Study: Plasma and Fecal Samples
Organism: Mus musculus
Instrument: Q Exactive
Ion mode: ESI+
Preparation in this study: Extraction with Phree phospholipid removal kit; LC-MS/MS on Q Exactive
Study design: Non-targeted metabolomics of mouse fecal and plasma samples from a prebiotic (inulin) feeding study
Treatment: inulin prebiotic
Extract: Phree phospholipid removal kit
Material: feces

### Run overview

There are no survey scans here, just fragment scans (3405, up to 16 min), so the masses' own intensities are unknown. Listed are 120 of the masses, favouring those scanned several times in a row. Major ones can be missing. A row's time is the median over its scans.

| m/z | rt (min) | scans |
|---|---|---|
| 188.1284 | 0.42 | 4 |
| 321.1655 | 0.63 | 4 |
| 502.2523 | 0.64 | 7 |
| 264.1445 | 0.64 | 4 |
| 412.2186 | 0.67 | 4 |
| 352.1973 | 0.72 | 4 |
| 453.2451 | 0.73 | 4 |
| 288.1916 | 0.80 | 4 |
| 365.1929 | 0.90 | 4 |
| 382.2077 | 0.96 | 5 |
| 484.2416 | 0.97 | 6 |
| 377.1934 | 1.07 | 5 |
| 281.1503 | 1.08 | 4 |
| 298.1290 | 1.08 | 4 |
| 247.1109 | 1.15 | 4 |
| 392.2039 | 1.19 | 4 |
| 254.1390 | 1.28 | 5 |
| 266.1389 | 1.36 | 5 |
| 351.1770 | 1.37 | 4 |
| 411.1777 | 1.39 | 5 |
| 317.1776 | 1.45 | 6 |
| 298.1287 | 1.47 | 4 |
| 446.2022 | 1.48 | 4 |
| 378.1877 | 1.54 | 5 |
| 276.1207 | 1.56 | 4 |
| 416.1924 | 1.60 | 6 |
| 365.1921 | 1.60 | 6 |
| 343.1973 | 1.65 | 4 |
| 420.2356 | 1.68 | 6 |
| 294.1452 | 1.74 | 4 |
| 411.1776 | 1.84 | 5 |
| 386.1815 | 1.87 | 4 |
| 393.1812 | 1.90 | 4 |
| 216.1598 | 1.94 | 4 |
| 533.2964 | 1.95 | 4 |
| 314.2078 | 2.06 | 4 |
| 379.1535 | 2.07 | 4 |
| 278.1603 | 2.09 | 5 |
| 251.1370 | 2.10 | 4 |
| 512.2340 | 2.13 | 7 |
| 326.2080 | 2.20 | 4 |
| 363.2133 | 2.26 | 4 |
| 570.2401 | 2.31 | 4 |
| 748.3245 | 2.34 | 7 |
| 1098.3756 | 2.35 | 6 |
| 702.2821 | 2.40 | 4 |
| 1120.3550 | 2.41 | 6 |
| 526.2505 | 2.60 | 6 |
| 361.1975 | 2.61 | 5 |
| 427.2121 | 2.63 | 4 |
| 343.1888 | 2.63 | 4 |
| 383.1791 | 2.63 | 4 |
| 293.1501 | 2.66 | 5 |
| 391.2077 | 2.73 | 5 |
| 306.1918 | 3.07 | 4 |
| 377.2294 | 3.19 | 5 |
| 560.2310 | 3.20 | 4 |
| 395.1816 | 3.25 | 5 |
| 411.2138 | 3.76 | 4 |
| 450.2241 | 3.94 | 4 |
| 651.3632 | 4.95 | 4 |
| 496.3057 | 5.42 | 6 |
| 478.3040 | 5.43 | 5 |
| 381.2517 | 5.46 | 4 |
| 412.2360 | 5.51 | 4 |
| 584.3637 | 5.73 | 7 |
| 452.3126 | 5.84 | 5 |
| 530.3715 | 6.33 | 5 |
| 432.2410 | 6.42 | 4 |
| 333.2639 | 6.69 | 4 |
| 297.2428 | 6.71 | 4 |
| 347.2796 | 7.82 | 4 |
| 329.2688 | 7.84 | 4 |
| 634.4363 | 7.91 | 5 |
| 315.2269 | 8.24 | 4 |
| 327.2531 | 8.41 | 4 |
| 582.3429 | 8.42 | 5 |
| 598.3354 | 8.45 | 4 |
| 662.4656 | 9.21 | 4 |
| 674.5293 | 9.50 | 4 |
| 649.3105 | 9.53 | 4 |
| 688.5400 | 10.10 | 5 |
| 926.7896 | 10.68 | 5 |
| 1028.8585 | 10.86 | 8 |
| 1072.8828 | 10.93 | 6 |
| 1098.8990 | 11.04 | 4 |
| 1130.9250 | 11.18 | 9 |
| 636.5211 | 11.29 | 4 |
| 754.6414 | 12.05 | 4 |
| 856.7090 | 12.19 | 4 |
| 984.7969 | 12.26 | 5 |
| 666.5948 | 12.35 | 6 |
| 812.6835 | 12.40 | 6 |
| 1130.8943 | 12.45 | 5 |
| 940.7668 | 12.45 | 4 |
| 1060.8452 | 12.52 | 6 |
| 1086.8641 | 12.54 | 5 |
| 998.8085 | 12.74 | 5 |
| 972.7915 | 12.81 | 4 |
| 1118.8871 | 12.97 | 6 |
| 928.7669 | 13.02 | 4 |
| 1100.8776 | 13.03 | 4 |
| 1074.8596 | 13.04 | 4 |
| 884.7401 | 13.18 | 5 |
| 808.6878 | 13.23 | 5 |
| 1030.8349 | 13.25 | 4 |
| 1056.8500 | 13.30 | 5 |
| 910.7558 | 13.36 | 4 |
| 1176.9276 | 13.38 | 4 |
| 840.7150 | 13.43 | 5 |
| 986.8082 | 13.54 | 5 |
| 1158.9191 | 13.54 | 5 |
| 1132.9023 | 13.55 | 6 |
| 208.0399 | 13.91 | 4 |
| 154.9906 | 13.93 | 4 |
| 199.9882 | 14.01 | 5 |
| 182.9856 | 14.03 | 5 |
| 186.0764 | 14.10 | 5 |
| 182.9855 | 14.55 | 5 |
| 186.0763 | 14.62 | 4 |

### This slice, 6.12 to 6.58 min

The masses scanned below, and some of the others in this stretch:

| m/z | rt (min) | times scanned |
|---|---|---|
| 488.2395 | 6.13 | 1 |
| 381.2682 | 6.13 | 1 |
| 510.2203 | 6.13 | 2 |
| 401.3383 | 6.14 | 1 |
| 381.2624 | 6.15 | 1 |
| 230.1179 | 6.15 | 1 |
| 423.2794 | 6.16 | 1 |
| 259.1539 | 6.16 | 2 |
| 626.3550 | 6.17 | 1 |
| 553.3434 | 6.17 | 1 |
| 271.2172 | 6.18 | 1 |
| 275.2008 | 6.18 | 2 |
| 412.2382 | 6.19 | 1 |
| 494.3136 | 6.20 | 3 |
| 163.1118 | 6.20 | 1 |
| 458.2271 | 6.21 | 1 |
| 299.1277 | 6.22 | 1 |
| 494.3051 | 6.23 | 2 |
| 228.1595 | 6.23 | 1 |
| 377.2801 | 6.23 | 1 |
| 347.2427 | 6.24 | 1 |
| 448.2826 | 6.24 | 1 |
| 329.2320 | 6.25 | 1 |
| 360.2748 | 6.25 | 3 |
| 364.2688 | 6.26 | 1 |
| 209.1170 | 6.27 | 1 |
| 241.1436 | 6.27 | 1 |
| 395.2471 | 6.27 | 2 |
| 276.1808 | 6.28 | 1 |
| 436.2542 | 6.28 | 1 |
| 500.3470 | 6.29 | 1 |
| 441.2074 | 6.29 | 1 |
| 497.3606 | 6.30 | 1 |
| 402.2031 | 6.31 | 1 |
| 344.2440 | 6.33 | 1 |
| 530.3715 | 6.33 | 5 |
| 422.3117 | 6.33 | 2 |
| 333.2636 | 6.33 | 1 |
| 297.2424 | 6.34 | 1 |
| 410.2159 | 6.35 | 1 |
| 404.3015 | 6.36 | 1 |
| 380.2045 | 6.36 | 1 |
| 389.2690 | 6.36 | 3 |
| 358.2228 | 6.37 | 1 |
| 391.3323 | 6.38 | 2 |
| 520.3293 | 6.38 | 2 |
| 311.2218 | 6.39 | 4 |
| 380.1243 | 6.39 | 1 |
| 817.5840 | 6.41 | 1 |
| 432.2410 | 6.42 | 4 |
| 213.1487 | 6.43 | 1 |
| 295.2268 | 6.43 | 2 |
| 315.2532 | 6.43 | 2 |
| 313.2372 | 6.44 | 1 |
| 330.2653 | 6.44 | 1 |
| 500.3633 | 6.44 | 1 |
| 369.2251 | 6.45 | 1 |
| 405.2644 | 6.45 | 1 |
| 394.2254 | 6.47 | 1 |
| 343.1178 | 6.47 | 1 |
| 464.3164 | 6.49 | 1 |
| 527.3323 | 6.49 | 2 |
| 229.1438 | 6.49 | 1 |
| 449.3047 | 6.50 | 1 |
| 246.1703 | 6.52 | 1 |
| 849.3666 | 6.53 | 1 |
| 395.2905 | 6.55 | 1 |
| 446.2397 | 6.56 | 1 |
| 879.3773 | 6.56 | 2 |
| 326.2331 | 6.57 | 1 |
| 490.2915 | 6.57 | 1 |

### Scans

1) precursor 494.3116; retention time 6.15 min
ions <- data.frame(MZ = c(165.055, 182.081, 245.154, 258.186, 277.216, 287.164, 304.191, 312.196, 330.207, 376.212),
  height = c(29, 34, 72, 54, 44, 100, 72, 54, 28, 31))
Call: The ion is C27H44NO7+.
Peak assignments: 165.055 C9H9O3+; 182.081 C9H12NO3+; 245.154 C16H21O2+; 258.186 C17H24NO+; 277.216 C18H29O2+; 287.164 C18H23O3+; 304.191 C18H26NO3+; 330.207 C20H28NO3+; 376.212 C21H30NO5+

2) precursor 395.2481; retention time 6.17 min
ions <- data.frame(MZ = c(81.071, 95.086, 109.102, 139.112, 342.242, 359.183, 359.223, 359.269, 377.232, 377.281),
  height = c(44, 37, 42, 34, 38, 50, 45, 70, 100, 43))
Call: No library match. Formula: undetermined. By mass alone: 109.102 C8H13+, 95.086 C7H11+, 81.071 C6H9+.

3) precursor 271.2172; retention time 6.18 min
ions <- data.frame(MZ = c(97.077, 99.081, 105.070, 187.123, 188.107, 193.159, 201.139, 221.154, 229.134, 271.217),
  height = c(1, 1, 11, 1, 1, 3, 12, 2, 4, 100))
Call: The ion is C18H27N2+.
Peak assignments: 97.077 C5H9N2+; 105.070 C8H9+; 187.123 C12H15N2+ (C6H12 lost); 201.139 C13H17N2+ (C5H10 lost); 271.217 C18H27N2+ precursor

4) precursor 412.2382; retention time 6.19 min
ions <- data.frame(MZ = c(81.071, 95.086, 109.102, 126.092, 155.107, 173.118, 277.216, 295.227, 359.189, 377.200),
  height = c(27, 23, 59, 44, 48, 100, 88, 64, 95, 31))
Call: The ion is C18H38NO7S+.
Peak assignments: 81.071 C6H9+; 95.086 C7H11+; 109.102 C8H13+; 155.107 C9H15O2+; 173.118 C9H17O3+; 359.189 C18H31O5S+ (2 H2O + NH3 lost); 377.200 C18H33O6S+ (H2O + NH3 lost)

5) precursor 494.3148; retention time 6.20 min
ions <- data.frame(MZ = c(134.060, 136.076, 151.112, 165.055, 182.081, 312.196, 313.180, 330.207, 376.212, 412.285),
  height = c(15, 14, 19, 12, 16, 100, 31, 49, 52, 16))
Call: C27H44NO7+; most likely C27H43NO7 as [M+H]+. No structure assigned.
Peak assignments: 134.060 C8H8NO+; 136.076 C8H10NO+; 151.112 C10H15O+; 165.055 C9H9O3+; 182.081 C9H12NO3+; 330.207 C20H28NO3+; 376.212 C21H30NO5+; 412.285 C26H38NO3+

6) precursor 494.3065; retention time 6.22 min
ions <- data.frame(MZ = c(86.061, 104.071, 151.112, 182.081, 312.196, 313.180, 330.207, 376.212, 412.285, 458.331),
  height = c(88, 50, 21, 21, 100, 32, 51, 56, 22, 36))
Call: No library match. Formula: undetermined. Losses from the precursor: HCl to 458.331. By mass alone: 151.112 C10H15O+, 104.071 C4H10NO2+, 86.061 C4H8NO+.

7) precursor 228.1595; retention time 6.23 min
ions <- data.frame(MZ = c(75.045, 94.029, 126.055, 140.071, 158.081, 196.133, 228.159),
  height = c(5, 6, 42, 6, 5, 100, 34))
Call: The ion is C12H22NO3+.
Peak assignments: 75.045 C3H7O2+; 94.029 C5H4NO+; 126.055 C6H8NO2+; 140.071 C7H10NO2+ (C5H12O lost); 158.081 C7H12NO3+ (C5H10 lost); 196.133 C11H18NO2+ (CH4O lost); 228.159 C12H22NO3+ precursor

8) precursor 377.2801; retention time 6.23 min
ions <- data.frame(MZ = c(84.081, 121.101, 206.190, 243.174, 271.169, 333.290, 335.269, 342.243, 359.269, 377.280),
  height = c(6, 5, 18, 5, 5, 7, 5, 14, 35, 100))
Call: Best ion formula, uncertain: C22H37N2O3+.
Peak assignments: 84.081 C5H10N+; 121.101 C9H13+; 206.190 C14H24N+; 243.174 C17H23O+; 333.290 C21H37N2O+ (CO2 lost); 335.269 C20H35N2O2+ (C2H2O lost); 342.243 C22H32NO2+ (H2O + NH3 lost); 359.269 C22H35N2O2+ (H2O lost); 377.280 C22H37N2O3+ precursor

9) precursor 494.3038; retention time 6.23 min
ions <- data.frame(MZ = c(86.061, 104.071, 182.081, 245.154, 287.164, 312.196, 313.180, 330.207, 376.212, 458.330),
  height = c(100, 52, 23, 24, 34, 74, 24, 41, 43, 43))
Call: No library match. Candidate ion formulas, none certain: C27H45NO5P+, score 0.61; C26H44N3O4S+, score 0.10. The first would be C27H44NO5P as [M+H]+. Assuming C27H45NO5P+: fragment formulas: 312.196 C20H26NO2+, 245.154 C16H21O2+, 104.071 C4H10NO2+, 86.061 C4H8NO+.

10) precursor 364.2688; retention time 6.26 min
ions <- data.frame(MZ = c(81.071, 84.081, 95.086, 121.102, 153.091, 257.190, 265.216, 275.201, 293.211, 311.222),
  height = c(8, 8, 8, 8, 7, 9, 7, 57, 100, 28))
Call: C18H38NO6+; most likely C18H34O6 as [M+NH4]+. No structure assigned. Likely class: Fatty Acyls.
Ranked candidates for C18H34O6 [M+NH4]+: Phloionic acid, O=C(O)CCCCCCCC(O)C(O)CCCCCCCC(=O)O (46%); not listed (54%)
Peak assignments: 81.071 C6H9+; 95.086 C7H11+; 121.102 C9H13+; 153.091 C9H13O2+; 265.216 C17H29O2+; 275.201 C18H27O2+; 293.211 C18H29O3+; 311.222 C18H31O4+ (2 H2O + NH3 lost)

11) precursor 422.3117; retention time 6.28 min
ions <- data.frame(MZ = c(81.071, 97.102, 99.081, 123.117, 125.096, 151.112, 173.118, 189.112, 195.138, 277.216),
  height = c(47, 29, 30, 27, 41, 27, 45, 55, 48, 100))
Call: Likely the lipid MG 18:1;O3 (C21H40O7, [M+NH4]+).
Peak assignments: 81.071 C6H9+; 97.102 C7H13+; 99.081 C6H11O+; 123.117 C9H15+; 125.096 C8H13O+; 151.112 C10H15O+; 173.118 C9H17O3+; 189.112 C9H17O4+; 195.138 C12H19O2+; 277.216 C18H29O2+

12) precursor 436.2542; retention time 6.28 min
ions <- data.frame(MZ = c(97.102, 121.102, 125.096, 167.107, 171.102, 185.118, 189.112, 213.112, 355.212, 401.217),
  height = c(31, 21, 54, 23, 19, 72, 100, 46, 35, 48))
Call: C20H38NO9+; most likely C20H34O9 as [M+NH4]+. No structure assigned.
Peak assignments: 97.102 C7H13+; 121.102 C9H13+; 125.096 C8H13O+; 167.107 C10H15O2+; 171.102 C9H15O3+; 185.118 C10H17O3+; 189.112 C9H17O4+; 213.112 C11H17O4+; 355.212 C19H31O6+; 401.217 C20H33O8+ (H2O + NH3 lost)

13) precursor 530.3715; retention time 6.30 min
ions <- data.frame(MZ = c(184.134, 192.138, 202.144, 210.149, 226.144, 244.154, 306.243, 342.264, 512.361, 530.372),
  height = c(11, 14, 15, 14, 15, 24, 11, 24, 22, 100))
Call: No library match. Candidate ion formulas, none certain: C28H52NO8+, score 0.60. The first would be C28H51NO8 as [M+H]+. Assuming C28H52NO8+: fragment formulas: 512.361 C28H50NO7+, 342.264 C19H36NO4+, 306.243 C19H32NO2+, 244.154 C12H22NO4+, 226.144 C12H20NO3+, 210.149 C12H20NO2+, 202.144 C10H20NO3+, 192.138 C12H18NO+, 184.134 C10H18NO2+. Losses from the precursor: H2O to 512.361.

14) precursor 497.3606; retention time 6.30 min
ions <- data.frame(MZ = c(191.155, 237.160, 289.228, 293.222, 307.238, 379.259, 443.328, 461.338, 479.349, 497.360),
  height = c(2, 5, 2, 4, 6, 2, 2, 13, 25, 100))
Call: C27H49N2O6+; most likely C27H48N2O6 as [M+H]+. No structure assigned.
Peak assignments: 191.155 C12H19N2+; 237.160 C13H21N2O2+; 289.228 C18H29N2O+; 293.222 C17H29N2O2+; 307.238 C18H31N2O2+; 379.259 C21H35N2O4+; 443.328 C27H43N2O3+ (3 H2O lost); 461.338 C27H45N2O4+ (2 H2O lost); 479.349 C27H47N2O5+ (H2O lost); 497.360 C27H49N2O6+ precursor

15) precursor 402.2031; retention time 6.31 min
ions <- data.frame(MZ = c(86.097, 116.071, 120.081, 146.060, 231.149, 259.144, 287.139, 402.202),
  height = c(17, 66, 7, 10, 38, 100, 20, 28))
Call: C21H28N3O5+; most likely C21H27N3O5 as [M+H]+. No structure assigned. Likely class: Carboxylic acids and derivatives.
Peak assignments: 86.097 C5H12N+; 116.071 C5H10NO2+; 120.081 C8H10N+; 146.060 C9H8NO+; 231.149 C14H19N2O+; 259.144 C15H19N2O2+; 287.139 C16H19N2O3+; 402.202 C21H28N3O5+ precursor

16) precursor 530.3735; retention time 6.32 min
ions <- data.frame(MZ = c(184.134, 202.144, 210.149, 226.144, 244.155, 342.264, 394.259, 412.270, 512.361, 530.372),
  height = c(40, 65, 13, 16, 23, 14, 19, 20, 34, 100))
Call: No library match. Formula: undetermined.

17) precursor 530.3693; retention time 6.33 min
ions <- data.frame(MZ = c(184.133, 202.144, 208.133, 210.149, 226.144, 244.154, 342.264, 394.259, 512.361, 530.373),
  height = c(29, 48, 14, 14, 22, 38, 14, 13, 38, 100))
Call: Best ion formula, uncertain: C28H52NO8+. This scan alone may not settle the call.
Peak assignments: 184.133 C10H18NO2+; 202.144 C10H20NO3+; 208.133 C12H18NO2+; 210.149 C12H20NO2+; 226.144 C12H20NO3+; 244.154 C12H22NO4+; 342.264 C19H36NO4+; 512.361 C28H50NO7+ (H2O lost); 530.373 C28H52NO8+ precursor

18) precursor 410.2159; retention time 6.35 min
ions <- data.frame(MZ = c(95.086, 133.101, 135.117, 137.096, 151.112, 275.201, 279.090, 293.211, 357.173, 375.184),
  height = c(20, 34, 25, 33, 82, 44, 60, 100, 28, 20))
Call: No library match. Formula: undetermined. By mass alone: 137.096 C9H13O+, 135.117 C10H15+, 133.101 C10H13+, 95.086 C7H11+.

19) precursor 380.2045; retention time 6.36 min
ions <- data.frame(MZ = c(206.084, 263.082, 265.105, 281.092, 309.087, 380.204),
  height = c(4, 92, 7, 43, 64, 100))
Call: The ion is C18H31NNaO6+. This scan alone may not settle the call. Much of the strong signal is not assigned to this ion.

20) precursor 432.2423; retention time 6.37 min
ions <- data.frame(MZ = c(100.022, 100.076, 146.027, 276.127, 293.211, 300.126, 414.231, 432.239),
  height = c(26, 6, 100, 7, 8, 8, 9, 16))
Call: C21H38NO6S+; most likely C21H37NO6S as [M+H]+. No structure assigned. This scan alone may not settle the call.
Ranked candidates for C21H37NO6S [M+H]+: CCCCCC(O)C(C=CC(=O)CCCCCCCC(=O)O)SCC(N)C(=O)O (in silico) (10%); CCCCCC1OC1C(CC(=O)CCCCCCCC(=O)O)SCC(N)C(=O)O (in silico) (6%); not listed (84%)
Peak assignments: 100.022 C4H6NS+; 100.076 C5H10NO+; 146.027 C5H8NO2S+; 276.127 C12H22NO4S+; 293.211 C18H29O3+; 300.126 C14H22NO4S+; 414.231 C21H36NO5S+ (H2O lost); 432.239 C21H38NO6S+ precursor

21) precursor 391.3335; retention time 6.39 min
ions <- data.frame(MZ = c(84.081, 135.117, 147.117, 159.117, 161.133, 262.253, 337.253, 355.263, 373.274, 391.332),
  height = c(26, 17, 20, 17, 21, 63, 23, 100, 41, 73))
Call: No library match. Formula: undetermined. By mass alone: 161.133 C12H17+, 159.117 C12H15+, 147.117 C11H15+, 135.117 C10H15+, 84.081 C5H10N+. Commonly read as 84.081 (lysine or pipecolate immonium), though other structures fit.

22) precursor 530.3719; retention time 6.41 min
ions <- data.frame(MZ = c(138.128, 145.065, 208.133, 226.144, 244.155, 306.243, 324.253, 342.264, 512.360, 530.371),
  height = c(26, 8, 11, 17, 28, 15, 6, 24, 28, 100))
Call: Best ion formula, uncertain: C28H52NO8+.
Peak assignments: 138.128 C9H16N+; 145.065 C10H9O+; 208.133 C12H18NO2+; 226.144 C12H20NO3+; 244.155 C12H22NO4+; 306.243 C19H32NO2+; 324.253 C19H34NO3+; 342.264 C19H36NO4+; 512.360 C28H50NO7+ (H2O lost); 530.371 C28H52NO8+ precursor

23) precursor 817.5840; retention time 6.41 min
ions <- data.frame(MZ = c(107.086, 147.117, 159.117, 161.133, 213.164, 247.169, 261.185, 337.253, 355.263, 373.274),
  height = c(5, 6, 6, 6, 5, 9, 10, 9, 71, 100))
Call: The ion is C48H81O10+. Likely class: Steroids and steroid derivatives.
Peak assignments: 107.086 C8H11+; 147.117 C11H15+; 159.117 C12H15+; 161.133 C12H17+; 213.164 C16H21+; 247.169 C16H23O2+; 261.185 C17H25O2+; 337.253 C24H33O+; 355.263 C24H35O2+; 373.274 C24H37O3+

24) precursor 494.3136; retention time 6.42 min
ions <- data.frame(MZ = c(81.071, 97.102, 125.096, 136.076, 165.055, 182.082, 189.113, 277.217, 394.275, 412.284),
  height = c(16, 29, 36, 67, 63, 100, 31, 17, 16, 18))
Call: C27H44NO7+; most likely C27H43NO7 as [M+H]+. No structure assigned. Likely class: Carboxylic acids and derivatives.
Peak assignments: 81.071 C6H9+; 97.102 C7H13+; 125.096 C8H13O+; 136.076 C8H10NO+; 165.055 C9H9O3+; 182.082 C9H12NO3+; 189.113 C9H17O4+; 277.217 C18H29O2+; 394.275 C26H36NO2+; 412.284 C26H38NO3+

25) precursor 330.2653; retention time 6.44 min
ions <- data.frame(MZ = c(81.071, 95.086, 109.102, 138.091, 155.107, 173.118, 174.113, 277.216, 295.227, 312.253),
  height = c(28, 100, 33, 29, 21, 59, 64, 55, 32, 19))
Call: The ion is C18H36NO4+.
Peak assignments: 81.071 C6H9+; 95.086 C7H11+; 109.102 C8H13+; 155.107 C9H15O2+; 173.118 C9H17O3+; 174.113 C8H16NO3+; 277.216 C18H29O2+ (2 H2O + NH3 lost); 295.227 C18H31O3+ (H2O + NH3 lost); 312.253 C18H34NO3+ (H2O lost)

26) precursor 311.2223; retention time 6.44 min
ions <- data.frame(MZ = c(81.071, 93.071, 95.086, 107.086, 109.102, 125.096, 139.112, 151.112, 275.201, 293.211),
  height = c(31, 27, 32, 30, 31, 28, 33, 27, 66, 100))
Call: The ion is C18H31O4+.
Peak assignments: 81.071 C6H9+; 93.071 C7H9+; 95.086 C7H11+; 107.086 C8H11+; 109.102 C8H13+; 125.096 C8H13O+; 139.112 C9H15O+; 151.112 C10H15O+; 275.201 C18H27O2+ (2 H2O lost); 293.211 C18H29O3+ (H2O lost)

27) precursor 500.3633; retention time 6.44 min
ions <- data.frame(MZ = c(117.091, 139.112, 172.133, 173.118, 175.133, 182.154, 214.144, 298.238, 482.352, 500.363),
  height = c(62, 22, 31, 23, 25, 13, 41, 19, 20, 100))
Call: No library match. Formula: undetermined. By mass alone: 117.091 C6H13O2+.

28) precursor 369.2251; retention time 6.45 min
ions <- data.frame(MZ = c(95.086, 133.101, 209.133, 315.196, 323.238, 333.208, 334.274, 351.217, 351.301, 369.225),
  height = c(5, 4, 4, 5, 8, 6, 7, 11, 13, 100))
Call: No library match. Formula: undetermined. By mass alone: 133.101 C10H13+, 95.086 C7H11+.

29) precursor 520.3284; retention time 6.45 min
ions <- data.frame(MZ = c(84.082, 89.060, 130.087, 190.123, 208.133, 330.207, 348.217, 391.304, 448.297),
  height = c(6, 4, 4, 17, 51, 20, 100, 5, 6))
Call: Best ion formula, uncertain: C29H46NO7+. This spectrum alone may not be enough to confirm it.
Peak assignments: 84.082 C5H10N+; 130.087 C6H12NO2+; 190.123 C12H16NO+; 208.133 C12H18NO2+; 330.207 C20H28NO3+; 348.217 C20H30NO4+

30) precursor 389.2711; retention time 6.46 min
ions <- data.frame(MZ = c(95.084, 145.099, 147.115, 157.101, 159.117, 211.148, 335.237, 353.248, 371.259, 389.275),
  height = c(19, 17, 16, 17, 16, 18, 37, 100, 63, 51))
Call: C24H36O4, [M+H]+: C1(=O)CCC2(C)C(C1)CC(=O)C1C2CCC2(C)C(C(C)CCC(=O)O)CCC12 or an isomer (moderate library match).
Peak assignments: 157.101 C12H13+; 159.117 C12H15+; 211.148 C16H19+; 335.237 C24H31O+ (3 H2O lost); 353.248 C24H33O2+ (2 H2O lost); 371.259 C24H35O3+ (H2O lost)

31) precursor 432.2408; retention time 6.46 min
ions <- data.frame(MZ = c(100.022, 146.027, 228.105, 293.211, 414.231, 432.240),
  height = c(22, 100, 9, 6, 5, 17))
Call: C21H38NO6S+; most likely C21H37NO6S as [M+H]+. No structure assigned. This scan alone may not settle the call.
Ranked candidates for C21H37NO6S [M+H]+: CCCCCC(O)C(C=CC(=O)CCCCCCCC(=O)O)SCC(N)C(=O)O (in silico) (10%); CCCCCC1OC1C(CC(=O)CCCCCCCC(=O)O)SCC(N)C(=O)O (in silico) (6%); not listed (84%)
Peak assignments: 100.022 C4H6NS+; 146.027 C5H8NO2S+; 228.105 C11H18NO2S+; 293.211 C18H29O3+; 414.231 C21H36NO5S+ (H2O lost); 432.240 C21H38NO6S+ precursor

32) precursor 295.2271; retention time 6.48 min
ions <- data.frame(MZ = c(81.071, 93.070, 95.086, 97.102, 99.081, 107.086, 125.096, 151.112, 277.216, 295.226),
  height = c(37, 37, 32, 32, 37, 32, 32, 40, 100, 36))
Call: The ion is C18H31O3+.
Peak assignments: 81.071 C6H9+; 93.070 C7H9+; 95.086 C7H11+; 97.102 C7H13+; 99.081 C6H11O+; 107.086 C8H11+; 125.096 C8H13O+; 151.112 C10H15O+; 277.216 C18H29O2+ (H2O lost); 295.226 C18H31O3+ precursor

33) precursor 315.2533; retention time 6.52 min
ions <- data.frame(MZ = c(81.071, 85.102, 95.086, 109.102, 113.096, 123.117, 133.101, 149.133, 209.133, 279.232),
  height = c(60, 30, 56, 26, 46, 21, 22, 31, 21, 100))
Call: C18H35O4+; most likely C18H34O4 as [M+H]+. No structure assigned. Likely class: Fatty Acyls.
Peak assignments: 81.071 C6H9+; 85.102 C6H13+; 95.086 C7H11+; 109.102 C8H13+; 113.096 C7H13O+; 123.117 C9H15+; 133.101 C10H13+; 149.133 C11H17+; 279.232 C18H31O2+ (2 H2O lost)

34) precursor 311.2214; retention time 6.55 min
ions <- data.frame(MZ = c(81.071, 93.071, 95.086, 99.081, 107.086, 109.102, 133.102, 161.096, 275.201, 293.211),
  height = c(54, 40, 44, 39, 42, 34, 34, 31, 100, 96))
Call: The ion is C18H31O4+.
Peak assignments: 81.071 C6H9+; 93.071 C7H9+; 95.086 C7H11+; 99.081 C6H11O+; 107.086 C8H11+; 109.102 C8H13+; 133.102 C10H13+; 161.096 C11H13O+; 275.201 C18H27O2+ (2 H2O lost); 293.211 C18H29O3+ (H2O lost)

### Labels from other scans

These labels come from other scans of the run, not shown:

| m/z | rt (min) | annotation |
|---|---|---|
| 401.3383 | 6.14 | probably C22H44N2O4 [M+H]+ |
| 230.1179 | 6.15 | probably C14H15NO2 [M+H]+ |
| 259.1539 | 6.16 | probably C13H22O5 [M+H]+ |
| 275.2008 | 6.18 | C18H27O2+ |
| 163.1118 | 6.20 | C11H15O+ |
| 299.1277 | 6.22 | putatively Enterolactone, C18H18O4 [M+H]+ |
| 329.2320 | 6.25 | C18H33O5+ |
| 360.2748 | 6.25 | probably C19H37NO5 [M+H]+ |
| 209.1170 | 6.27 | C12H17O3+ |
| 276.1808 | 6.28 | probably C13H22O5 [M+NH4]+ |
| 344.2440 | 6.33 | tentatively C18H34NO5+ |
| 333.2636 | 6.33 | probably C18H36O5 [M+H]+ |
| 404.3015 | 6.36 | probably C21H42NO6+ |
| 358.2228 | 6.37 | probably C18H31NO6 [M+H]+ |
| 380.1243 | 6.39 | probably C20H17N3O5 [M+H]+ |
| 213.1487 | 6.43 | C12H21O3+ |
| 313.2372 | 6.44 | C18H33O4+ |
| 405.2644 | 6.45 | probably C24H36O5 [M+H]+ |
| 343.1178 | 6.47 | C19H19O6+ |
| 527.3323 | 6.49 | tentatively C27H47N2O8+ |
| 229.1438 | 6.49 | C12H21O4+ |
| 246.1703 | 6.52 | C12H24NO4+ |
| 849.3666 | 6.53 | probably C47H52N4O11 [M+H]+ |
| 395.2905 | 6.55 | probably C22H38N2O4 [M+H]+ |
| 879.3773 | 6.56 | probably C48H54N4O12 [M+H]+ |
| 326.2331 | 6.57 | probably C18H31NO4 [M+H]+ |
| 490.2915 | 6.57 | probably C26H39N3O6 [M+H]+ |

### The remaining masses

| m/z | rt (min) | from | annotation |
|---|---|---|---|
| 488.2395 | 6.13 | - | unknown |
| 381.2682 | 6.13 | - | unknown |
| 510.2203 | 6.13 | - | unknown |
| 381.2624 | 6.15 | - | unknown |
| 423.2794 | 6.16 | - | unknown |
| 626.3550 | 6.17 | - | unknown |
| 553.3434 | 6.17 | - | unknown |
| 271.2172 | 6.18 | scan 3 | C18H27N2+ |
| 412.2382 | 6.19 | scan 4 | C18H38NO7S+ |
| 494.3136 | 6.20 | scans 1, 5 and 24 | probably C27H43NO7 [M+H]+ |
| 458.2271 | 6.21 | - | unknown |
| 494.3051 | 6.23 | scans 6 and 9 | unknown |
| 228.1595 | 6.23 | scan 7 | C12H22NO3+ |
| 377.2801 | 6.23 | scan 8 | tentatively C22H37N2O3+ |
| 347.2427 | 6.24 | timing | probably [M+H]+ of the molecule that gives 364.2688 (C18H34O6) |
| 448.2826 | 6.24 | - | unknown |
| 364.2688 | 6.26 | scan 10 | probably C18H34O6 [M+NH4]+ |
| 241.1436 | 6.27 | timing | probably [M+H-H2O]+ of the molecule that gives 276.1808 (C13H22O5) |
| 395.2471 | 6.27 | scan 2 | unknown |
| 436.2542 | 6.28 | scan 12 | probably C20H34O9 [M+NH4]+ |
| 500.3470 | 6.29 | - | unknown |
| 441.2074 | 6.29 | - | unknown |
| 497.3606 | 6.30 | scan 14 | probably C27H48N2O6 [M+H]+ |
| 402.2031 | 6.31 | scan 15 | probably C21H27N3O5 [M+H]+ |
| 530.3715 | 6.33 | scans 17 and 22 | tentatively C28H52NO8+ |
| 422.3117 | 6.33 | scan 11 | likely MG 18:1;O3, C21H40O7 [M+NH4]+ |
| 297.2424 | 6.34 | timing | probably [M+H-2H2O]+ of the molecule that gives 333.2636 (C18H36O5) |
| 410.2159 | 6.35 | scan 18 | unknown |
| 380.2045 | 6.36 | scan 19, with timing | probably [M+Na]+ of the molecule that gives 358.2228 (C18H31NO6) |
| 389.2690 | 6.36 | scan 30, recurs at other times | tentatively CC(CCC(=O)O)C1CCC2C3C(=O)CC4CC(=O)CCC4(C)C3CCC12C or an isomer, C24H36O4 [M+H]+ (perhaps background, or a peak's tail) |
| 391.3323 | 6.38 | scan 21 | unknown |
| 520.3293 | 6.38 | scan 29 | tentatively C29H46NO7+ |
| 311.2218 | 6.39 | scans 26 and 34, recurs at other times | C18H31O4+ (perhaps background, or a peak's tail) |
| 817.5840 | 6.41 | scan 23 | C48H81O10+ |
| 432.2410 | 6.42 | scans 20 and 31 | probably C21H37NO6S [M+H]+ |
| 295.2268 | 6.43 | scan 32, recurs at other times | C18H31O3+ (perhaps background, or a peak's tail) |
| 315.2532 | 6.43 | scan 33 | probably C18H34O4 [M+H]+ |
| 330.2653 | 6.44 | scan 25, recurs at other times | C18H36NO4+ (perhaps background, or a peak's tail) |
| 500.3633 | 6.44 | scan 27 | unknown |
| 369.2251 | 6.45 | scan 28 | unknown |
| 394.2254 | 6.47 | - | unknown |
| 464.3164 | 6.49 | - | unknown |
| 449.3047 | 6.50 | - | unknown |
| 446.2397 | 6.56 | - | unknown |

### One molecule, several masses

- At 6.26 min, 2 masses probably come from one molecule, C18H34O6: 364.2688 [M+NH4]+ and 347.2427 [M+H]+.
- At 6.28 min, 2 masses probably come from one molecule, C13H22O5: 276.1808 [M+NH4]+ and 241.1436 [M+H-H2O]+.
- At 6.33 min, 2 masses probably come from one molecule, C18H36O5: 333.2636 [M+H]+ and 297.2424 [M+H-2H2O]+.
- At 6.37 min, 2 masses probably come from one molecule, C18H31NO6: 358.2228 [M+H]+ and 380.2045 [M+Na]+.